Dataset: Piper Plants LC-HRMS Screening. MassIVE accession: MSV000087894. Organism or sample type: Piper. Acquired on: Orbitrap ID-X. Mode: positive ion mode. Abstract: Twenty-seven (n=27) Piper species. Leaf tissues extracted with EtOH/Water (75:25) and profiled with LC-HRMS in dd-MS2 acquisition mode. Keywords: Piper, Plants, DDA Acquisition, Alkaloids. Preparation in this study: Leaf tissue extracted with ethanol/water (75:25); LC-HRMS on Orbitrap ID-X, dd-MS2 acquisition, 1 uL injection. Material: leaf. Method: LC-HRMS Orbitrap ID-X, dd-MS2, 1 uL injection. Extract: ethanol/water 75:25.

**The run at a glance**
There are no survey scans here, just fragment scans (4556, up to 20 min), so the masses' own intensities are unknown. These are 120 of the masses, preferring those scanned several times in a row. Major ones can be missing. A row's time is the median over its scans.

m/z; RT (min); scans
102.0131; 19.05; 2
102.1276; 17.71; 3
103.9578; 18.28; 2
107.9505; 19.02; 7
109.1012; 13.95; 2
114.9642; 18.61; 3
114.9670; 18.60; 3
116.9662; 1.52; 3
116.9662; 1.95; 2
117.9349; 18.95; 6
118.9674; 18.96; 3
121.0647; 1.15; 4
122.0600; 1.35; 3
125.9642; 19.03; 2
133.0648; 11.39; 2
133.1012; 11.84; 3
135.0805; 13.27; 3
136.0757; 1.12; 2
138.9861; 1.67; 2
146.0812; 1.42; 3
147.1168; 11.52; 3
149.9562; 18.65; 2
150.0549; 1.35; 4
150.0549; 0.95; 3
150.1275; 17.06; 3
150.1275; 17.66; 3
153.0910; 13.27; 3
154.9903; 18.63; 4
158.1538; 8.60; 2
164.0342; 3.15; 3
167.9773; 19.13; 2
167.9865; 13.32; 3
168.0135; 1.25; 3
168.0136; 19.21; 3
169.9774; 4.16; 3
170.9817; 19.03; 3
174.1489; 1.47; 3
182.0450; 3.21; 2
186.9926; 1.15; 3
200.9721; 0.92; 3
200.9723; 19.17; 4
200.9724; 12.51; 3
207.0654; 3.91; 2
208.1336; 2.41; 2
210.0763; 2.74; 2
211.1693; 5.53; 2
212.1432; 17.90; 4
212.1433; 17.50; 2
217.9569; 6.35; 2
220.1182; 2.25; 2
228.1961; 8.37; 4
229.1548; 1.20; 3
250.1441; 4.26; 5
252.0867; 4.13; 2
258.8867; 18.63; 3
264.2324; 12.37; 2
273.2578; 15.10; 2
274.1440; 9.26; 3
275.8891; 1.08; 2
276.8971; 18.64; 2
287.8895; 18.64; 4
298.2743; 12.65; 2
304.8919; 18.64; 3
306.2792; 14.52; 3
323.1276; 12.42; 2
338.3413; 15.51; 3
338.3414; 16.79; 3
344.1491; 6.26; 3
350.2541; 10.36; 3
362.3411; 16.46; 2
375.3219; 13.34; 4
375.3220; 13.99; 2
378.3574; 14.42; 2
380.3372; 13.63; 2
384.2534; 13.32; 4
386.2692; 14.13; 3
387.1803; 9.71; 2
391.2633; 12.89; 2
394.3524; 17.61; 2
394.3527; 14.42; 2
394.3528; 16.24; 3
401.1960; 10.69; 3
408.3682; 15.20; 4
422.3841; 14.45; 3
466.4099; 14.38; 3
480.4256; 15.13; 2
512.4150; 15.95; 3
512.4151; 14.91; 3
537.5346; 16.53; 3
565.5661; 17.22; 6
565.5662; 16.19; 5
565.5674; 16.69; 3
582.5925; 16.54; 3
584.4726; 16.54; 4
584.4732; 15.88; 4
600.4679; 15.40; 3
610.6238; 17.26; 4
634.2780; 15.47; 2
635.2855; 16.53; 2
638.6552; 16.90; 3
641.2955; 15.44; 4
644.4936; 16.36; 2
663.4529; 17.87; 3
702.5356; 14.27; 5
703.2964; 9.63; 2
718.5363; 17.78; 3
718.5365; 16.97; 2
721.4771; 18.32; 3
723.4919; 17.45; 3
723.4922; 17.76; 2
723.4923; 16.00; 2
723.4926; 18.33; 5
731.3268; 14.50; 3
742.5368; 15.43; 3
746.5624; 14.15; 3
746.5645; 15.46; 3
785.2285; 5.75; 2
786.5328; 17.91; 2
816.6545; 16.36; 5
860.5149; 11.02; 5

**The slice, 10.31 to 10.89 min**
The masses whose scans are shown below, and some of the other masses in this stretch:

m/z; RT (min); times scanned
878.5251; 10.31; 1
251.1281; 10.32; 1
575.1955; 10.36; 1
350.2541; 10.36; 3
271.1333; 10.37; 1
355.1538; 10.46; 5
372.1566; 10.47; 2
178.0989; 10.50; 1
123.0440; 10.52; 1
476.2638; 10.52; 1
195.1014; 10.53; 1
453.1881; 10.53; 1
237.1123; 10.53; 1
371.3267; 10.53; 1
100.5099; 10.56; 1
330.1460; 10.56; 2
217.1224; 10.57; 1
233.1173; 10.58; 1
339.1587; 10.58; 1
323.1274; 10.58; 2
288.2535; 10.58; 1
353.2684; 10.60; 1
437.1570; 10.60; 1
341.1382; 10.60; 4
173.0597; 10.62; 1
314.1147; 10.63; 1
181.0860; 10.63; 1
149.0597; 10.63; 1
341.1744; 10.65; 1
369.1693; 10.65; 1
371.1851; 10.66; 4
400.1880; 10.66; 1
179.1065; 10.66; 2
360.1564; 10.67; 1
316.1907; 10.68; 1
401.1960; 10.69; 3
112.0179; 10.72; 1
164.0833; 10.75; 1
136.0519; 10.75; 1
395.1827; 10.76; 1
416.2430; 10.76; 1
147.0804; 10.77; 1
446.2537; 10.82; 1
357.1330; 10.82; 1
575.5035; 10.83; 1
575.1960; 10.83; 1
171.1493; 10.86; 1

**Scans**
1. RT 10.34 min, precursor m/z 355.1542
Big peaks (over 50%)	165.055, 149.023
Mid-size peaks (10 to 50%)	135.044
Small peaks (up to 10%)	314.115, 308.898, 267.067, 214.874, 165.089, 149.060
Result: Ion formula C21H23O5+; adduct and structure open. (p = 1.00).
Fragment ions:
  135.044 C8H7O2+
  149.023 C8H5O3+
  149.060 C9H9O2+
  165.055 C9H9O3+

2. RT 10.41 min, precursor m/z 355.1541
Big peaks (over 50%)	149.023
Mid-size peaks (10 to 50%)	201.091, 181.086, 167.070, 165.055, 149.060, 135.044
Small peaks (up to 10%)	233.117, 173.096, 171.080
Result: Ion formula C21H23O5+; adduct and structure open. (p = 0.99).
Fragment ions:
  135.044 C8H7O2+
  149.023 C8H5O3+
  149.060 C9H9O2+
  165.055 C9H9O3+
  167.070 C9H11O3+
  171.080 C12H11O+
  173.096 C12H13O+
  181.086 C10H13O3+
  201.091 C13H13O2+
  233.117 C14H17O3+

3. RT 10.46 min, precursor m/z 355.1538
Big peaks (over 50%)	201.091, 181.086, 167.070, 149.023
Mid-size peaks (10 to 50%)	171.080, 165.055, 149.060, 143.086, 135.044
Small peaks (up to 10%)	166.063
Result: Ion formula C21H23O5+; adduct and structure open. (p = 0.99). Class: Furanoid lignans.
Fragment ions:
  135.044 C8H7O2+
  143.086 C11H11+
  149.023 C8H5O3+
  149.060 C9H9O2+
  165.055 C9H9O3+
  167.070 C9H11O3+
  171.080 C12H11O+
  181.086 C10H13O3+
  201.091 C13H13O2+

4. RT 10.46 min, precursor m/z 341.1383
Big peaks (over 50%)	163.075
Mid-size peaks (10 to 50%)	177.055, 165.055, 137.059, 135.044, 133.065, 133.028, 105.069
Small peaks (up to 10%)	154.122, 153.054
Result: Ion formula C20H21O5+; adduct and structure open. (p = 1.00).
Fragment ions:
  105.069 C8H9+
  133.028 C8H5O2+
  133.065 C9H9O+
  135.044 C8H7O2+
  137.059 C8H9O2+
  153.054 C8H9O3+
  163.075 C10H11O2+
  165.055 C9H9O3+
  177.055 C10H9O3+
Structure candidates for C20H20O5 [M+H]+, most likely first:
  Futoenone, COC1=CC23CC(CC(c4ccc5c(c4)OCO5)C2C)OC3=CC1=O (6%)
  Burchellin, C=CCC12C=C(OC)C(=O)C=C1OC(c1ccc3c(c1)OCO3)C2C (4%)
  C=CCC12C(=O)C=C(OC)C(=O)C1C(c1ccc3c(c1)OCO3)C2C (3%)
  not listed (87%)

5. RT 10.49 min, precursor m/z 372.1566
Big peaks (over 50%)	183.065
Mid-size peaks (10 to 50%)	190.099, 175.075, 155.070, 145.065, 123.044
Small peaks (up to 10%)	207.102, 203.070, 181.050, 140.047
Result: Small ions: 155.070 C8H11O3+, 123.044 C7H7O2+. Formula candidates: C19H22N3O5+, score 0.09. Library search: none.

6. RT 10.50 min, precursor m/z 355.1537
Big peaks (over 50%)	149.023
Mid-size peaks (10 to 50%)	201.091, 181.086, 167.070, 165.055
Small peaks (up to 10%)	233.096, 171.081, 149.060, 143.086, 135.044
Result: Ion formula C21H23O5+; adduct and structure open. (p = 0.99).
Fragment ions:
  135.044 C8H7O2+
  149.023 C8H5O3+
  165.055 C9H9O3+
  167.070 C9H11O3+
  171.081 C12H11O+
  181.086 C10H13O3+
  201.091 C13H13O2+

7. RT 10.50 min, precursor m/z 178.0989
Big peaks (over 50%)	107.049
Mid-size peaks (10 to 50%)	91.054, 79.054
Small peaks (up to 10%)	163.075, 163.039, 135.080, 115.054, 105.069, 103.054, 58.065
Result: Small ions: 135.080 C9H11O+, 107.049 C7H7O+, 103.054 C8H7+, 91.054 C7H7+, 79.054 C6H7+. Often a marker: 91.054 (benzyl or tropylium); isomers are possible. Formula candidates: C7H17NO2P+, score 0.45. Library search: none.

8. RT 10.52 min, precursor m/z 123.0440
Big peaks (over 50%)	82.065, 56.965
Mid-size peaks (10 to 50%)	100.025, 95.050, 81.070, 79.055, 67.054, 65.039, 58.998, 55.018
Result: Ion C7H7O2+, likely [M+H]+ of C7H6O2; structure open.

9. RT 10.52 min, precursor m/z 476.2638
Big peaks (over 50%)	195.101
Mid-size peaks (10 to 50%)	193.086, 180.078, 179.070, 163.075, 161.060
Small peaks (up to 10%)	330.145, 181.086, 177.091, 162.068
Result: Ion C26H38NO7+, likely [M+NH4]+ of C26H34O7; structure open. (p = 0.92).
Fragment ions:
  161.060 C10H9O2+
  163.075 C10H11O2+
  177.091 C11H13O2+
  179.070 C10H11O3+
  180.078 C10H12O3+•
  181.086 C10H13O3+
  193.086 C11H13O3+
  195.101 C11H15O3+

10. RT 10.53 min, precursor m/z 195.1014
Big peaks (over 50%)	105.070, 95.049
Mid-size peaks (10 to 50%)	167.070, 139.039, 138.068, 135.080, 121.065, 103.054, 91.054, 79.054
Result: Ion C11H15O3+, likely [M+H]+ of C11H14O3; structure open. (p = 0.92).
Fragment ions:
  79.054 C6H7+
  91.054 C7H7+
  95.049 C6H7O+
  103.054 C8H7+ (loss of C3H8O3)
  105.070 C8H9+ (loss of C3H6O3)
  121.065 C8H9O+ (loss of C3H6O2)
  135.080 C9H11O+ (loss of C2H4O2)
  138.068 C8H10O2+•
  139.039 C7H7O3+ (loss of C4H8)
  167.070 C9H11O3+ (loss of C2H4)

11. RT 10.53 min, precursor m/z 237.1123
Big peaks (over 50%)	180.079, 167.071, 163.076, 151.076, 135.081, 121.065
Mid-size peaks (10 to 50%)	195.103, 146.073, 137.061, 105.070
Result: Ion formula C13H17O4+; adduct and structure open. This ion alone may not settle the call.

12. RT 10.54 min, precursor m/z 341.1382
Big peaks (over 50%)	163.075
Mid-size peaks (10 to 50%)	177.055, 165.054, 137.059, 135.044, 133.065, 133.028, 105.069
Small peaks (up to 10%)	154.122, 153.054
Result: Ion formula C20H21O5+; adduct and structure open. (p = 1.00).
Fragment ions:
  105.069 C8H9+
  133.028 C8H5O2+
  133.065 C9H9O+
  135.044 C8H7O2+
  137.059 C8H9O2+
  153.054 C8H9O3+
  163.075 C10H11O2+
  165.054 C9H9O3+
  177.055 C10H9O3+

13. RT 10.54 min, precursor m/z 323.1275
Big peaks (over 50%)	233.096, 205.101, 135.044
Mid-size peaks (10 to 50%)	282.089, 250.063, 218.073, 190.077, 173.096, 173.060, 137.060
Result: Ion formula C20H19O4+; adduct and structure open. (p = 1.00).
Fragment ions:
  135.044 C8H7O2+
  137.060 C8H9O2+
  173.060 C11H9O2+
  173.096 C12H13O+
  190.077 C15H10+•
  205.101 C16H13+
  218.073 C16H10O+•
  233.096 C17H13O+ (loss of C3H6O3)
  250.063 C16H10O3+•
  282.089 C17H14O4+•

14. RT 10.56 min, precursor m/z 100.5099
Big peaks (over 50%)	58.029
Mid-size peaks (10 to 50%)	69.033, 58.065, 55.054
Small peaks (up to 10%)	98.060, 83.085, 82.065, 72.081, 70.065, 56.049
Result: No formula scored well. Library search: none.

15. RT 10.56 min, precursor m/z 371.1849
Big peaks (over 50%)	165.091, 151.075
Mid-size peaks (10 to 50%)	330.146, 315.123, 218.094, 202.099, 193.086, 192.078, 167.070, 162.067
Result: Ion formula C22H27O5+; adduct and structure open. (p = 1.00).
Fragment ions:
  151.075 C9H11O2+
  162.067 C10H10O2+•
  165.091 C10H13O2+
  167.070 C9H11O3+
  192.078 C11H12O3+•
  193.086 C11H13O3+
  202.099 C13H14O2+•
  218.094 C13H14O3+•
  315.123 C18H19O5+ (loss of C4H8)
  330.146 C19H22O5+•

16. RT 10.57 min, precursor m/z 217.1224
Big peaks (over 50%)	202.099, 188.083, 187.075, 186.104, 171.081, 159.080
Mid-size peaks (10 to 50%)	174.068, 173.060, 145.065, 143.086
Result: Ion formula C14H17O2+; adduct and structure open. May be an in-source fragment. (p = 1.00).
Fragment ions:
  143.086 C11H11+ (loss of C3H6O2)
  145.065 C10H9O+ (loss of C4H8O)
  159.080 C11H11O+ (loss of C3H6O)
  171.081 C12H11O+ (loss of C2H6O)
  173.060 C11H9O2+ (loss of C3H8)
  174.068 C11H10O2+•
  186.104 C13H14O+•
  187.075 C12H11O2+ (loss of C2H6)
  188.083 C12H12O2+•
  202.099 C13H14O2+•

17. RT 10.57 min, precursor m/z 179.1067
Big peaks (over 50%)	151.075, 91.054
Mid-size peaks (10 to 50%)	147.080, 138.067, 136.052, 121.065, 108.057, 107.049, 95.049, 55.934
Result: Ion C11H15O2+, likely [M+H]+ of C11H14O2; structure open. (p = 0.73).
Fragment ions:
  91.054 C7H7+ (loss of C4H8O2)
  95.049 C6H7O+ (loss of C5H8O)
  107.049 C7H7O+ (loss of C4H8O)
  108.057 C7H8O+•
  121.065 C8H9O+ (loss of C3H6O)
  136.052 C8H8O2+•
  138.067 C8H10O2+•
  147.080 C10H11O+ (loss of CH4O)
  151.075 C9H11O2+ (loss of C2H4)
Structure candidates for C11H14O2 [M+H]+, most likely first:
  Methyl isoeugenol, CC=Cc1ccc(OC)c(OC)c1 (31%)
  not listed (69%)

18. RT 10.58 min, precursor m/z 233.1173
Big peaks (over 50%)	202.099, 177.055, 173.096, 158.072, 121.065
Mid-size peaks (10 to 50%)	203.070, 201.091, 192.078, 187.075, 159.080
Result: Ion formula C14H17O3+; adduct and structure open. (p = 1.00).
Fragment ions:
  121.065 C8H9O+
  158.072 C11H10O+•
  159.080 C11H11O+ (loss of C3H6O2)
  173.096 C12H13O+ (loss of C2H4O2)
  177.055 C10H9O3+ (loss of C4H8)
  187.075 C12H11O2+ (loss of C2H6O)
  192.078 C11H12O3+•
  201.091 C13H13O2+ (loss of CH4O)
  202.099 C13H14O2+•
  203.070 C12H11O3+ (loss of C2H6)

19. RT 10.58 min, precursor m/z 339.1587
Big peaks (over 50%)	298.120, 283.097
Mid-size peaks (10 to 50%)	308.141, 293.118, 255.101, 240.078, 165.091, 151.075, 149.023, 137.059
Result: Ion formula C21H23O4+; adduct and structure open. (p = 1.00).
Fragment ions:
  137.059 C8H9O2+
  149.023 C8H5O3+
  151.075 C9H11O2+
  165.091 C10H13O2+
  240.078 C15H12O3+•
  255.101 C16H15O3+ (loss of C5H8O)
  283.097 C17H15O4+ (loss of C4H8)
  293.118 C19H17O3+ (loss of C2H6O)
  298.120 C18H18O4+•
  308.141 C20H20O3+•

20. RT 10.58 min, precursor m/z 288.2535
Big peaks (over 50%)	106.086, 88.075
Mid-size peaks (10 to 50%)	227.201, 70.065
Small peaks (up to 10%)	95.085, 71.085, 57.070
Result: Lauryl diethanolamide, C16H33NO3, [M+H]+, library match (level 2). SMILES C(CCCCCCCCCC)C(=O)N(CCO)CCO The spectrum does not place double bonds or branches. Class: Lipids and lipid-like molecules / Fatty Acyls.
Fragment ions:
  57.070 C4H9+
  70.065 C4H8N+
  71.085 C5H11+
  88.075 C4H10NO+
  95.085 C7H11+
  106.086 C4H12NO2+
  227.201 C14H27O2+ (loss of C2H7NO)

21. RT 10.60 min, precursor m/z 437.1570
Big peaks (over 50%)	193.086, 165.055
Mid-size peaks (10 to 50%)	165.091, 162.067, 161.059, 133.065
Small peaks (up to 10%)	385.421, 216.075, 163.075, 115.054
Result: Ion C23H26NaO7+, likely [M+Na]+ of C23H26O7; structure open. (p = 0.98). Class: Benzene and substituted derivatives.
Fragment ions:
  115.054 C9H7+
  133.065 C9H9O+
  161.059 C10H9O2+
  162.067 C10H10O2+•
  163.075 C10H11O2+
  165.055 C9H9O3+
  165.091 C10H13O2+
  193.086 C11H13O3+
Structure candidates for C23H26O7 [M+Na]+, most likely first:
  C=CCc1cc(OC)c(OC(C)C(OC(C)=O)c2ccc3c(c2)OCO3)c(OC)c1 (50%)
  not listed (50%)

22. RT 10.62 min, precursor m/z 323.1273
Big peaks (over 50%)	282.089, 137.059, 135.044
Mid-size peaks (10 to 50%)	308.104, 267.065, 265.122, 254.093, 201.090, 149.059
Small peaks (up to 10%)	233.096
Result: Ion formula C20H19O4+; adduct and structure open. (p = 1.00).
Fragment ions:
  135.044 C8H7O2+
  137.059 C8H9O2+
  149.059 C9H9O2+
  201.090 C13H13O2+
  233.096 C17H13O+ (loss of C3H6O3)
  254.093 C16H14O3+•
  265.122 C18H17O2+ (loss of C2H2O2)
  267.065 C16H11O4+ (loss of C4H8)
  282.089 C17H14O4+•
  308.104 C19H16O4+•

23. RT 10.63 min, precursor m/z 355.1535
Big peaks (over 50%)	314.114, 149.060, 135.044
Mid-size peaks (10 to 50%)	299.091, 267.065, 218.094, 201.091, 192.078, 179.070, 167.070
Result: Ion formula C21H23O5+; adduct and structure open. (p = 1.00).
Fragment ions:
  135.044 C8H7O2+
  149.060 C9H9O2+
  167.070 C9H11O3+
  179.070 C10H11O3+
  192.078 C11H12O3+•
  201.091 C13H13O2+
  218.094 C13H14O3+•
  267.065 C16H11O4+ (loss of C5H12O)
  299.091 C17H15O5+ (loss of C4H8)
  314.114 C18H18O5+•

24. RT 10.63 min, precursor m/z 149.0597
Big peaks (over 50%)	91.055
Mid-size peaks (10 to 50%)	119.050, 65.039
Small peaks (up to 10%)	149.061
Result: Ion formula C9H9O2+; adduct and structure open. May be an in-source fragment. (p = 1.00).
Fragment ions:
  65.039 C5H5+ (loss of C4H4O2)
  91.055 C7H7+ (loss of C2H2O2)
  119.050 C8H7O+ (loss of CH2O)
  149.061 C9H9O2+ (precursor)

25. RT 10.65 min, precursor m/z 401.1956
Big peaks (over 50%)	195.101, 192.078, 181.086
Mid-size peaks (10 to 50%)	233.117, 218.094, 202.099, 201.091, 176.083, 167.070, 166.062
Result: Ion formula C23H29O6+; adduct and structure open. (p = 1.00).
Fragment ions:
  166.062 C9H10O3+•
  167.070 C9H11O3+
  176.083 C11H12O2+•
  181.086 C10H13O3+
  192.078 C11H12O3+•
  195.101 C11H15O3+
  201.091 C13H13O2+
  202.099 C13H14O2+•
  218.094 C13H14O3+•
  233.117 C14H17O3+

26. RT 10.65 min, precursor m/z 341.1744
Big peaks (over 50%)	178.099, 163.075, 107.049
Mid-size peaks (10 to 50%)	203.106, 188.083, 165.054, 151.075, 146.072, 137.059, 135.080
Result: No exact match. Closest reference: 4-[(1S,2S)-1-hydroxy-2-[2-methoxy-4-[(E)-prop-1-enyl]phenoxy]propyl]-2-methoxyphenol, CC=Cc1ccc(OC(C)C(O)c2ccc(O)c(OC)c2)c(OC)c1 ([M+H-H2O]+ 327.1591), shifted by +14.0157 (+CH2). Ion formula C21H25O4+. Treat the relationship as a lead only.
Fragment ions:
  107.049 C7H7O+
  135.080 C9H11O+
  137.059 C8H9O2+
  146.072 C10H10O+•
  151.075 C9H11O2+
  163.075 C10H11O2+
  178.099 C11H14O2+•
  188.083 C12H12O2+•
  203.106 C13H15O2+

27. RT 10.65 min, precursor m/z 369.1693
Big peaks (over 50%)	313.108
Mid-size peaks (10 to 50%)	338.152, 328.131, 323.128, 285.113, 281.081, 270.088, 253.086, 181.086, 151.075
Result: Ion formula C22H25O5+; adduct and structure open. (p = 0.99).
Fragment ions:
  151.075 C9H11O2+
  181.086 C10H13O3+
  253.086 C16H13O3+
  270.088 C16H14O4+•
  281.081 C17H13O4+ (loss of C5H12O)
  285.113 C17H17O4+ (loss of C5H8O)
  313.108 C18H17O5+ (loss of C4H8)
  323.128 C20H19O4+ (loss of C2H6O)
  328.131 C19H20O5+•

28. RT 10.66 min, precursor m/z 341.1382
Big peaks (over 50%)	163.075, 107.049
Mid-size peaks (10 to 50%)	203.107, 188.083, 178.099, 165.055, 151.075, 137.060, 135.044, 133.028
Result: Ion formula C20H21O5+; adduct and structure open. (p = 1.00).
Fragment ions:
  107.049 C7H7O+
  133.028 C8H5O2+
  135.044 C8H7O2+
  137.060 C8H9O2+
  151.075 C9H11O2+
  163.075 C10H11O2+
  165.055 C9H9O3+
  178.099 C11H14O2+•
  188.083 C12H12O2+•
  203.107 C13H15O2+

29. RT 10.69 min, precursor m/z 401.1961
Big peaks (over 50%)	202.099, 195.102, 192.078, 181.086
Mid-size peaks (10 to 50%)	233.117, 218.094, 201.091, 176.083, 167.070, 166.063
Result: Ion formula C23H29O6+; adduct and structure open. (p = 1.00).
Fragment ions:
  166.063 C9H10O3+•
  167.070 C9H11O3+
  176.083 C11H12O2+•
  181.086 C10H13O3+
  192.078 C11H12O3+•
  195.102 C11H15O3+
  201.091 C13H13O2+
  202.099 C13H14O2+•
  218.094 C13H14O3+•
  233.117 C14H17O3+

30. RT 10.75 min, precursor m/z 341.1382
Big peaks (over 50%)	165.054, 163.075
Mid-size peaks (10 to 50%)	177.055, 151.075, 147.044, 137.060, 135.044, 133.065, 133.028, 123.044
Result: Ion formula C20H21O5+; adduct and structure open. (p = 1.00).
Fragment ions:
  123.044 C7H7O2+
  133.028 C8H5O2+
  133.065 C9H9O+
  135.044 C8H7O2+
  137.060 C8H9O2+
  147.044 C9H7O2+
  151.075 C9H11O2+
  163.075 C10H11O2+
  165.054 C9H9O3+
  177.055 C10H9O3+

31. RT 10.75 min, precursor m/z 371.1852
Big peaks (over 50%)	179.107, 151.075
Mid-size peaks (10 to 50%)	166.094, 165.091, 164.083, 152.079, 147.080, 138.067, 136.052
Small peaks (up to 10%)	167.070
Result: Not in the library, but it fragments like a known compound (COc1ccc(CC(C)Oc2ccc(C=CC=O)cc2OC)cc1OC) offset by +14.0157 = +CH2. So [M+H]+ of C22H26O5. Reads as one more CH2 (methylated form or homolog). The scaffold is a hypothesis.
Fragment ions:
  136.052 C8H8O2+•
  138.067 C8H10O2+•
  147.080 C10H11O+
  151.075 C9H11O2+
  164.083 C10H12O2+•
  165.091 C10H13O2+
  179.107 C11H15O2+

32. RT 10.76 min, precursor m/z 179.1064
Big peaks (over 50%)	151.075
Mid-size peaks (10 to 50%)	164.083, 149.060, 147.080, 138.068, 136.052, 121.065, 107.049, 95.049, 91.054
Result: Ion formula C11H15O2+; adduct and structure open. (p = 1.00).
Fragment ions:
  91.054 C7H7+ (loss of C4H8O2)
  95.049 C6H7O+ (loss of C5H8O)
  107.049 C7H7O+ (loss of C4H8O)
  121.065 C8H9O+ (loss of C3H6O)
  136.052 C8H8O2+•
  138.068 C8H10O2+•
  147.080 C10H11O+ (loss of CH4O)
  149.060 C9H9O2+ (loss of C2H6)
  151.075 C9H11O2+ (loss of C2H4)
  164.083 C10H12O2+•

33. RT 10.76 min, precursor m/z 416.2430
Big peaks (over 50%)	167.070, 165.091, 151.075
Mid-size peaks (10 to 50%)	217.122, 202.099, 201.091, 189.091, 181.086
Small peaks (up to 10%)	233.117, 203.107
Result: Ion formula C24H34NO5+; adduct and structure open. (p = 1.00).
Fragment ions:
  151.075 C9H11O2+
  165.091 C10H13O2+
  167.070 C9H11O3+
  181.086 C10H13O3+
  189.091 C12H13O2+
  201.091 C13H13O2+
  202.099 C13H14O2+•
  203.107 C13H15O2+
  217.122 C14H17O2+
  233.117 C14H17O3+

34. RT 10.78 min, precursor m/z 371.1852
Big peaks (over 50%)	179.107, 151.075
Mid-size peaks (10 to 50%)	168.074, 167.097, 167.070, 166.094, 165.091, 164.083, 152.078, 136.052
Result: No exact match. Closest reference: a known compound, COc1ccc(CC(C)Oc2ccc(C=CC=O)cc2OC)cc1OC ([M+H]+ 357.1697), shifted by +14.0157 (+CH2). So [M+H]+ of C22H26O5. The formula is firmer than the structure.
Fragment ions:
  136.052 C8H8O2+•
  151.075 C9H11O2+
  164.083 C10H12O2+•
  165.091 C10H13O2+
  179.107 C11H15O2+

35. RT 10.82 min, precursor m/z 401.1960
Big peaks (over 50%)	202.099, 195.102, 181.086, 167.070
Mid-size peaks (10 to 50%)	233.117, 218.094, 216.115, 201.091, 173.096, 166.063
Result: Level 3: related to the [M+H-H2O]+ ion of 3,4-dimethyl-2,5-bis(3,4,5-trimethoxyphenyl)oxolane, COc1cc(C2OC(c3cc(OC)c(OC)c(OC)c3)C(C)C2C)cc(OC)c1OC, with -CH2 (-14.0157 Da). Ion formula C23H29O6+. The formula is firmer than the structure.
Fragment ions:
  166.063 C9H10O3+•
  167.070 C9H11O3+
  173.096 C12H13O+
  181.086 C10H13O3+
  195.102 C11H15O3+
  201.091 C13H13O2+
  202.099 C13H14O2+•
  216.115 C14H16O2+•
  218.094 C13H14O3+•
  233.117 C14H17O3+

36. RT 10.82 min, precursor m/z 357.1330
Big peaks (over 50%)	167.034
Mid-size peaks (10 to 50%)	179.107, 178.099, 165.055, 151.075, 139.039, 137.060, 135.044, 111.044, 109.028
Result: Tentative composition C20H21O6+. (p = 0.84).
Fragment ions:
  109.028 C6H5O2+
  111.044 C6H7O2+
  135.044 C8H7O2+
  137.060 C8H9O2+
  139.039 C7H7O3+
  151.075 C9H11O2+
  165.055 C9H9O3+
  167.034 C8H7O4+
  178.099 C11H14O2+•
  179.107 C11H15O2+

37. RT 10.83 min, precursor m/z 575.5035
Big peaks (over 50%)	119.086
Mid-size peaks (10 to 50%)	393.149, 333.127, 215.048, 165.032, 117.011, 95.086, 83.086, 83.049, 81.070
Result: Tentative composition C37H67O4+. The call may need more than this one scan. (p = 0.53).
Fragment ions:
  81.070 C6H9+
  83.049 C5H7O+
  83.086 C6H11+
  95.086 C7H11+
  119.086 C9H11+

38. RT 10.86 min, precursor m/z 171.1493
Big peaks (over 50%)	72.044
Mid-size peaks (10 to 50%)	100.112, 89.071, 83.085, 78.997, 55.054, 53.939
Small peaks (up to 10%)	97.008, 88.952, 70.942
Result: Ion C9H19N2O+, likely [M+H]+ of C9H18N2O; structure open. (p = 0.90).
Fragment ions:
  55.054 C4H7+
  72.044 C3H6NO+ (loss of C6H13N)
  83.085 C6H11+ (loss of C3H8N2O)
  89.071 C3H9N2O+ (loss of C6H10)
  100.112 C6H14N+ (loss of C3H5NO)
Structure candidates for C9H18N2O [M+H]+, most likely first:
  3-Cyclohexyl-1,1-dimethylurea, CN(C)C(=O)NC1CCCCC1 (10%)
  N,N,4,4,6-pentamethyl-5,6-dihydro-1,3-oxazin-2-amine, CC1CC(C)(C)N=C(N(C)C)O1 (9%)
  not listed (81%)

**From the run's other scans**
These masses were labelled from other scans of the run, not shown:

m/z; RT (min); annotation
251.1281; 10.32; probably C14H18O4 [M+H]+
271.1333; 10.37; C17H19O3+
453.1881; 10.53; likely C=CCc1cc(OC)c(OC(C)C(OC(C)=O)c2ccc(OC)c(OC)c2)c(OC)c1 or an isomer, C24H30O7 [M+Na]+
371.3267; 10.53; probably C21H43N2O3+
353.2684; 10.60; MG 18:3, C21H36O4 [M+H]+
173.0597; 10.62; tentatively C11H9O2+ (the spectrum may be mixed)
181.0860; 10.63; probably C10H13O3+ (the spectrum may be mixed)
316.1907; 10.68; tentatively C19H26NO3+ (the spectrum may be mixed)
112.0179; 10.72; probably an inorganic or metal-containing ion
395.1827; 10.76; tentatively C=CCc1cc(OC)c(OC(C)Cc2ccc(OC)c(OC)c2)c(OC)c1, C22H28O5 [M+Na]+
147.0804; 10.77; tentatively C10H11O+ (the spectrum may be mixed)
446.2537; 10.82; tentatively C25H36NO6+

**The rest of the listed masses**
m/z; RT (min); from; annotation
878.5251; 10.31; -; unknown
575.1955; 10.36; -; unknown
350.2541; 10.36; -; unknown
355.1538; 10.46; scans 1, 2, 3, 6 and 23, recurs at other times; C21H23O5+ (perhaps background, or a peak's tail)
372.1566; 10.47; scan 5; unknown
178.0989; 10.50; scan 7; unknown
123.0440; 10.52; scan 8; probably C7H6O2 [M+H]+
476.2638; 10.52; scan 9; probably C26H34O7 [M+NH4]+
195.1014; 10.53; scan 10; probably C11H14O3 [M+H]+
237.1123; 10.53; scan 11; probably C13H17O4+
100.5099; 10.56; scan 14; unknown
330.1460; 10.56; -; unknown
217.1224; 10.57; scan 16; C14H17O2+
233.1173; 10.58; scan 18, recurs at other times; C14H17O3+ (perhaps background, or a peak's tail)
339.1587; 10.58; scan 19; C21H23O4+
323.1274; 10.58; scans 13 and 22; C20H19O4+
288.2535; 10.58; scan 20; putatively Lauryl diethanolamide or an isomer, C16H33NO3 [M+H]+, usually a lab contaminant
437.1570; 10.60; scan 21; probably C23H26O7 [M+Na]+
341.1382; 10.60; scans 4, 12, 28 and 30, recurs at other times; C20H21O5+ (perhaps background, or a peak's tail)
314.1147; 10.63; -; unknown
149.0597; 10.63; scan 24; C9H9O2+
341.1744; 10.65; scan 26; C21H25O4+
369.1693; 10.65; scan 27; C22H25O5+
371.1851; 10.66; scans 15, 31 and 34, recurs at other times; probably C22H26O5 [M+H]+ (perhaps background, or a peak's tail)
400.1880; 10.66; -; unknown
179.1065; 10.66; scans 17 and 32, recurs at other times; probably C11H14O2 [M+H]+ (perhaps background, or a peak's tail)
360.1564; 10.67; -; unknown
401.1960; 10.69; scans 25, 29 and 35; C23H29O6+
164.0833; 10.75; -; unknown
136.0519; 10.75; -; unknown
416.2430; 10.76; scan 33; C24H34NO5+
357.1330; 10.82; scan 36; tentatively C20H21O6+
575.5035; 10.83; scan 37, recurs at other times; tentatively C37H67O4+ (perhaps background, or a peak's tail)
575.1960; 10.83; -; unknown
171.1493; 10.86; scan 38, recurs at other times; probably C9H18N2O [M+H]+ (perhaps background, or a peak's tail)